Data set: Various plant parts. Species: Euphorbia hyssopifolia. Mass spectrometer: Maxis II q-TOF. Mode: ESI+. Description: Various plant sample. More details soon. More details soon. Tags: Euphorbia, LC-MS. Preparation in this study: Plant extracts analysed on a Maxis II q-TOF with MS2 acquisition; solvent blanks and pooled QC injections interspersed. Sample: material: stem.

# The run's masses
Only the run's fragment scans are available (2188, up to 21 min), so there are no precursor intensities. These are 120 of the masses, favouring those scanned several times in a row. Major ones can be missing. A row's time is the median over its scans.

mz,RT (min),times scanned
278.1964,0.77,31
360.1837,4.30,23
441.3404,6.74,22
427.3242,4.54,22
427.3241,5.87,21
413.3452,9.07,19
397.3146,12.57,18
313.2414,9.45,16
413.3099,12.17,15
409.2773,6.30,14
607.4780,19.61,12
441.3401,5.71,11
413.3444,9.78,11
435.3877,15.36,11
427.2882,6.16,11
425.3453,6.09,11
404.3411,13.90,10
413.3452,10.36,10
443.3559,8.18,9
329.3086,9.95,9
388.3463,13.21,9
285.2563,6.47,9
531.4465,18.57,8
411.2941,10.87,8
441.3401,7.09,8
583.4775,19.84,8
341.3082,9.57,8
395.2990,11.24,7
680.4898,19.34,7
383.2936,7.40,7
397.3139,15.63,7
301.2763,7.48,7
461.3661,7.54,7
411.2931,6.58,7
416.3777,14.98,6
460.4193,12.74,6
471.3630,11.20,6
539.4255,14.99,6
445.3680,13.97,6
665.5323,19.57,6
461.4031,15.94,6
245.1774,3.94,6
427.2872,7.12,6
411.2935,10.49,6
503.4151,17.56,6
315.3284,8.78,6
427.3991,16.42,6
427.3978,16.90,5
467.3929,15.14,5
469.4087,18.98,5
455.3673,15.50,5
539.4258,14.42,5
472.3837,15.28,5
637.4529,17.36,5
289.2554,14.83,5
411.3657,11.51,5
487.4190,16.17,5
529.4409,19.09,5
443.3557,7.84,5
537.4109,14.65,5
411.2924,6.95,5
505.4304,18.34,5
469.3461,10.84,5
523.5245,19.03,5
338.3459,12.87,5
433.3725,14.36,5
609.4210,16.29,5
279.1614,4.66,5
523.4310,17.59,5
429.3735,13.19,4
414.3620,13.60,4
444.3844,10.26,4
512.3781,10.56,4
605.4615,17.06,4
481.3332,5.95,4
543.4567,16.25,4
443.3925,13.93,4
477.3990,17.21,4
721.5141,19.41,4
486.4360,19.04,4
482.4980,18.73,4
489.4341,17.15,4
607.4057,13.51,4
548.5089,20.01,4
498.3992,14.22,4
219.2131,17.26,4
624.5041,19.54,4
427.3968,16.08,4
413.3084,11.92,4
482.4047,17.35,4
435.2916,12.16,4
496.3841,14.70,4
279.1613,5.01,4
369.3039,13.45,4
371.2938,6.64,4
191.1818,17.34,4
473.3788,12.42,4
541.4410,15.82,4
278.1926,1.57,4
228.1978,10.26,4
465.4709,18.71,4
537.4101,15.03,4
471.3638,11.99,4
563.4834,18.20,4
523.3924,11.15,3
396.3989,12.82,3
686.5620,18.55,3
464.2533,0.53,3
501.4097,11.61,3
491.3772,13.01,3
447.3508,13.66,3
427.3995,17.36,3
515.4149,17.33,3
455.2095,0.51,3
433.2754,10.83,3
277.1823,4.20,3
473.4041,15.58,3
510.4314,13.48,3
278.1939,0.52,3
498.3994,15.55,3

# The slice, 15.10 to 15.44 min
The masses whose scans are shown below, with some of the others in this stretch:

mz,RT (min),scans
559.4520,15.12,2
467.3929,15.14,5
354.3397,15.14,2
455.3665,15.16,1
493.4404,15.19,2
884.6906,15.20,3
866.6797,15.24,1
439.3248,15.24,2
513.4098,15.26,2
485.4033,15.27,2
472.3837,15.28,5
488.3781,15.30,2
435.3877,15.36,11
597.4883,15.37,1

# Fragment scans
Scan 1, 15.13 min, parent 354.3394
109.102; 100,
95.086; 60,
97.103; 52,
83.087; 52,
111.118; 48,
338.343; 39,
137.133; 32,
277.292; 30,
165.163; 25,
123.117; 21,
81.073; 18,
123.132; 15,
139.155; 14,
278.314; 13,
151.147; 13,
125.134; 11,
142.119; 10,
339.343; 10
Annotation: Ion formula probably C22H44NO2+.

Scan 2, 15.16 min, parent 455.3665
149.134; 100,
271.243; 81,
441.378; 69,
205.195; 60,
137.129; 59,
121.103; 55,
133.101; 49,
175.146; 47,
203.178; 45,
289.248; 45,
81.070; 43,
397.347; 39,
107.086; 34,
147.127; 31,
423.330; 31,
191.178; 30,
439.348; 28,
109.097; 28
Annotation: No formula scored well. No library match.

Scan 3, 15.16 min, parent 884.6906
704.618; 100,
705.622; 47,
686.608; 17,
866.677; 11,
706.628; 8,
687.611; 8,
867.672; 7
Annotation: Mass differences fit H2O to 866.677. Tentatively the lipid HexCer 44:3;O5 (C50H93NO11, [M+H]+).

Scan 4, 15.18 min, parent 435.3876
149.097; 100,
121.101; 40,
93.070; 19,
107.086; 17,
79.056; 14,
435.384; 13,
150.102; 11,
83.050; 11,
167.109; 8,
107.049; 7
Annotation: Likely formula C28H50O3 ([M+H]+, ion C28H51O3+).

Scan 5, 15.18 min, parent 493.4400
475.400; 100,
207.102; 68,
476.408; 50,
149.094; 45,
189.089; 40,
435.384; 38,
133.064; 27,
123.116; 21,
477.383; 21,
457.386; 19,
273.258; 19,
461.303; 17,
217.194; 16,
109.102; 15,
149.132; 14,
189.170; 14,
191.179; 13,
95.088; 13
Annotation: Fragments with one fitting formula: 109.102 C8H13+. No formula scored well. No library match.

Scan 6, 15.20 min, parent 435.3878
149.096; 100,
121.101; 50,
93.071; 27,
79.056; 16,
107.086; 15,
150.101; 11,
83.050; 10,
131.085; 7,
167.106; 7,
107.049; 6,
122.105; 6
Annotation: Assigned product ions: 149.096 C10H13O+, 107.086 C8H11+, 93.071 C7H9+, 83.050 C5H7O+. Likely formula C28H50O3 ([M+H]+, ion C28H51O3+).

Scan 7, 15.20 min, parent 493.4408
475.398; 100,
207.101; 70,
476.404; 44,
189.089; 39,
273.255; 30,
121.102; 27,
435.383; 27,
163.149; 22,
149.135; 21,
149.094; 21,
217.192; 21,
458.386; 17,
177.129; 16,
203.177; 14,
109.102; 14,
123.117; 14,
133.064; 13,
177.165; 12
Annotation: Fragments with one fitting formula: 163.149 C12H19+. No formula scored well. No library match.

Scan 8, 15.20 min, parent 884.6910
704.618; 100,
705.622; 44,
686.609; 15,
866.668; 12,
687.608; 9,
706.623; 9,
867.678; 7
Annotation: Assigned ions: 704.618 C44H82NO5+, 686.609 C44H80NO4+. Tentatively the lipid HexCer 44:3;O5 (C50H93NO11, [M+H]+).

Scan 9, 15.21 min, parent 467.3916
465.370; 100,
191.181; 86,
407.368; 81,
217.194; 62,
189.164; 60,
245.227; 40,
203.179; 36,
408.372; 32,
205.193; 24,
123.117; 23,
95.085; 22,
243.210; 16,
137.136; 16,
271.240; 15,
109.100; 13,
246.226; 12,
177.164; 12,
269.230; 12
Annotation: Mass differences fit C2H4O2 to 407.368. The ion is C32H51O2+. Likely class: Prenol lipids.

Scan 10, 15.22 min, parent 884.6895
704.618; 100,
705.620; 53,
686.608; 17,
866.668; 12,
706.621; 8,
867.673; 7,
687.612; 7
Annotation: Peaks explained: 866.668 C50H92NO10+, 704.618 C44H82NO5+, 686.608 C44H80NO4+. Tentatively the lipid HexCer 44:3;O5 (C50H93NO11, [M+H]+).

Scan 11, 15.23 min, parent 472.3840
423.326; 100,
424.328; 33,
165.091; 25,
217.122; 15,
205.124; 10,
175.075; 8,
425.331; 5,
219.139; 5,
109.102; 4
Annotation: Peaks explained: 423.326 C29H43O2+, 165.091 C10H13O2+. Tentatively COCc1c(O)c(C)c(C)c2c1CCC(C)(CCC=C(C)CCC=C(C)CCC=C(C)C)O2 or a related isomer (C30H46O3, [M+NH4]+).
Possible structures for C30H46O3 [M+NH4]+ (probability): 0.15 COCc1c(O)c(C)c(C)c2c1CCC(C)(CCC=C(C)CCC=C(C)CCC=C(C)C)O2 | 0.85 something else

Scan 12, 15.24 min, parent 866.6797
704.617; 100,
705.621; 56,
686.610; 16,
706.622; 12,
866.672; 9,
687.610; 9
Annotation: Comes out with scan 3, and the two masses fit one molecule, C50H93NO11, as [M+H]+ there and [M+H-H2O]+ here. Mass differences fit C6H12O6 to 686.610. Tentatively the lipid HexCer 44:3;O5 (C50H93NO11, [M+H-H2O]+).

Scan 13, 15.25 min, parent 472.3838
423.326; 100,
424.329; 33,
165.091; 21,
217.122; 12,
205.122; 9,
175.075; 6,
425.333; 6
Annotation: Assigned ions: 423.326 C29H43O2+, 217.122 C14H17O2+, 205.122 C13H17O2+, 175.075 C11H11O2+, 165.091 C10H13O2+. Tentatively COCc1c(O)c(C)c(C)c2c1CCC(C)(CCC=C(C)CCC=C(C)CCC=C(C)C)O2 or a related isomer (C30H46O3, [M+NH4]+).
Possible structures for C30H46O3 [M+NH4]+ (probability): 0.15 COCc1c(O)c(C)c(C)c2c1CCC(C)(CCC=C(C)CCC=C(C)CCC=C(C)C)O2 | 0.85 something else

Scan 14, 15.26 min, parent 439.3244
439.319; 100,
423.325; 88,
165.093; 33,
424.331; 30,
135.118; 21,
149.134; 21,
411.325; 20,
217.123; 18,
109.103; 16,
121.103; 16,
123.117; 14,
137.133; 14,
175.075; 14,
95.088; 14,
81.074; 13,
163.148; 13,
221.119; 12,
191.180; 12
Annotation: The ion is C29H43O3+. This scan alone may not settle the call.
Possible structures for C29H42O3 [M+H]+ (probability): 0.15 CC(C)=CCCC(C)=CCCC(C)=CCCC1(C)CCc2c(C=O)c(O)c(C)c(C)c2O1 | 0.03 CC(C)=CCCC(C)=CCCC(C)=CCCC1(C)CCc2c(C)c(OC=O)cc(C)c2O1 | 0.03 CC(C)=CCCC(C)=CCCC(C)=CCCC1(C)CCc2c(C)c(O)c(C=O)c(C)c2O1 | 0.79 something else

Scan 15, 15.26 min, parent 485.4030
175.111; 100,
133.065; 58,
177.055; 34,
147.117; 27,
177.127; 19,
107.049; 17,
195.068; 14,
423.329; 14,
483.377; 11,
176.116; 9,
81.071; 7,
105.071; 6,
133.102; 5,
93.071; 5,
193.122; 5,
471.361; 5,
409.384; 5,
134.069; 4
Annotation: Ion formula probably C32H53O3+. This scan alone may not settle the call.

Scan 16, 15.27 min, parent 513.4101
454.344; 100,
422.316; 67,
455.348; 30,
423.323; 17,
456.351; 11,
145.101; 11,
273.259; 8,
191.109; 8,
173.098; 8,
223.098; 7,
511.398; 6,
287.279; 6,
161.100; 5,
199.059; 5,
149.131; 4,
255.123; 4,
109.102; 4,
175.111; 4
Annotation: Ion formula probably C30H57O6+. This ion alone may not settle the call. Some main peaks are unassigned, so the spectrum may be mixed.

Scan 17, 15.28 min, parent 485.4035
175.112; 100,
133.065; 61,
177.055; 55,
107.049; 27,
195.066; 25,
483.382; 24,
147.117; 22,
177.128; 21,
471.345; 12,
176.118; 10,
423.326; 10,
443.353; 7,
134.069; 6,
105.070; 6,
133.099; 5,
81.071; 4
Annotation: Candidate ion formulas, none certain: C32H53O3+ 0.15. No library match.

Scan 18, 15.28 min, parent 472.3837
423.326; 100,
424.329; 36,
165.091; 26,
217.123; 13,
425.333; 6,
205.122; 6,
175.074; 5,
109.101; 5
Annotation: Fragment formulas: 423.326 C29H43O2+, 217.123 C14H17O2+, 205.122 C13H17O2+, 175.074 C11H11O2+, 165.091 C10H13O2+, 109.101 C8H13+. Tentatively COCc1c(O)c(C)c(C)c2c1CCC(C)(CCC=C(C)CCC=C(C)CCC=C(C)C)O2 or a related isomer (C30H46O3, [M+NH4]+).
Possible structures for C30H46O3 [M+NH4]+ (probability): 0.15 COCc1c(O)c(C)c(C)c2c1CCC(C)(CCC=C(C)CCC=C(C)CCC=C(C)C)O2 | 0.85 something else

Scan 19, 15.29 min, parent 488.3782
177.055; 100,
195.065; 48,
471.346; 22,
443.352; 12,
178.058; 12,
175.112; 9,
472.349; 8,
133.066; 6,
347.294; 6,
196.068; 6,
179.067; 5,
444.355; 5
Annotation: Likely formula C30H46O4 ([M+NH4]+, ion C30H50NO4+).

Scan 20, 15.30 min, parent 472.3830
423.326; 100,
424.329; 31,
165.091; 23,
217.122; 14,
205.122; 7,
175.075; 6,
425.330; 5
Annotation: Tentatively COCc1c(O)c(C)c(C)c2c1CCC(C)(CCC=C(C)CCC=C(C)CCC=C(C)C)O2 or a related isomer (C30H46O3, [M+NH4]+).
Possible structures for C30H46O3 [M+NH4]+ (probability): 0.15 COCc1c(O)c(C)c(C)c2c1CCC(C)(CCC=C(C)CCC=C(C)CCC=C(C)C)O2 | 0.85 something else

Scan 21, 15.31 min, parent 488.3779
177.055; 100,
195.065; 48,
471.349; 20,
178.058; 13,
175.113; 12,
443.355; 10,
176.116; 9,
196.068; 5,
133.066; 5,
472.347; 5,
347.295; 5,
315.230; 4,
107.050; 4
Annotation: Mass differences fit NH3 to 471.349. Assigned product ions: 471.349 C30H47O4+, 195.065 C10H11O4+, 177.055 C10H9O3+, 175.113 C12H15O+. Likely formula C30H46O4 ([M+NH4]+, ion C30H50NO4+).

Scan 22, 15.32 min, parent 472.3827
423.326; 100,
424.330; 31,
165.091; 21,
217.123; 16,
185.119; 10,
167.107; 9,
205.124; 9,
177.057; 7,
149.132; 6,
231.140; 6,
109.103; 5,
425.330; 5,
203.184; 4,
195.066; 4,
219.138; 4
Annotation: Ion formula probably C30H50NO3+. This scan alone may not settle the call.

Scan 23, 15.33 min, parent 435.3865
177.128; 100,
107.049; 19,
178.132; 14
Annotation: Ion formula probably C28H51O3+. This scan alone may not settle the call.

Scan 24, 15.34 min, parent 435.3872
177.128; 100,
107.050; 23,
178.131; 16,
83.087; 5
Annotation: Ion formula probably C28H51O3+. This scan alone may not settle the call.

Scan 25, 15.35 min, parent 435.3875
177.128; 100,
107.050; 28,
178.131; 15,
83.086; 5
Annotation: Ion formula probably C28H51O3+. This scan alone may not settle the call.

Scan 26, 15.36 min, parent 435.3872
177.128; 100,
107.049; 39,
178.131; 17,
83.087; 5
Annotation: Ion formula probably C28H51O3+. This scan alone may not settle the call.

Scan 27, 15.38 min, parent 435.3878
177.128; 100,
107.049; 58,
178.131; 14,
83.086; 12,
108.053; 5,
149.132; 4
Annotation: Fragments with one fitting formula: 83.086 C6H11+. Candidate ion formulas, none certain: C28H51O3+ 0.13. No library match.

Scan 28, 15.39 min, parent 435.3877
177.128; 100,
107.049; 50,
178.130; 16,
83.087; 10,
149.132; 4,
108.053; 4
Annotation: Fragments with one fitting formula: 83.087 C6H11+. Candidate ion formulas, none certain: C28H51O3+ 0.16. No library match.

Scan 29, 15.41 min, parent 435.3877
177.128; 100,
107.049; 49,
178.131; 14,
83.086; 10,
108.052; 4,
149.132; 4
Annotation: Fragments with one fitting formula: 83.086 C6H11+. Candidate ion formulas, none certain: C28H51O3+ 0.12. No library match.

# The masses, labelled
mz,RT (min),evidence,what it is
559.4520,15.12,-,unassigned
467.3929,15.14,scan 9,C32H51O2+
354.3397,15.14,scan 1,tentatively C22H44NO2+
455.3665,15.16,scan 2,unassigned
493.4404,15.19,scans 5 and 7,unassigned
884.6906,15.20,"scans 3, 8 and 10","tentatively HexCer 44:3;O5, C50H93NO11 [M+H]+"
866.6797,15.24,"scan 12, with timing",probably [M+H-H2O]+ of the molecule that gives 884.6906 (tentatively HexCer 44:3;O5)
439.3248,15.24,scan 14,probably C29H43O3+
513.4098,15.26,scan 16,tentatively C30H57O6+ (the spectrum may be mixed)
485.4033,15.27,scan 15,tentatively C32H53O3+
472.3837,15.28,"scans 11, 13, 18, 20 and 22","tentatively COCc1c(O)c(C)c(C)c2c1CCC(C)(CCC=C(C)CCC=C(C)CCC=C(C)C)O2 or an isomer, C30H46O3 [M+NH4]+"
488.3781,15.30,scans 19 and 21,probably C30H46O4 [M+NH4]+
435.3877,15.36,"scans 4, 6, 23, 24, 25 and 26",probably C28H50O3 [M+H]+
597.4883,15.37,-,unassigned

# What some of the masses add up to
- At 15.20 min, 2 masses probably come from one molecule, tentatively HexCer 44:3;O5 (C50H93NO11): 884.6906 [M+H]+ and 866.6797 [M+H-H2O]+.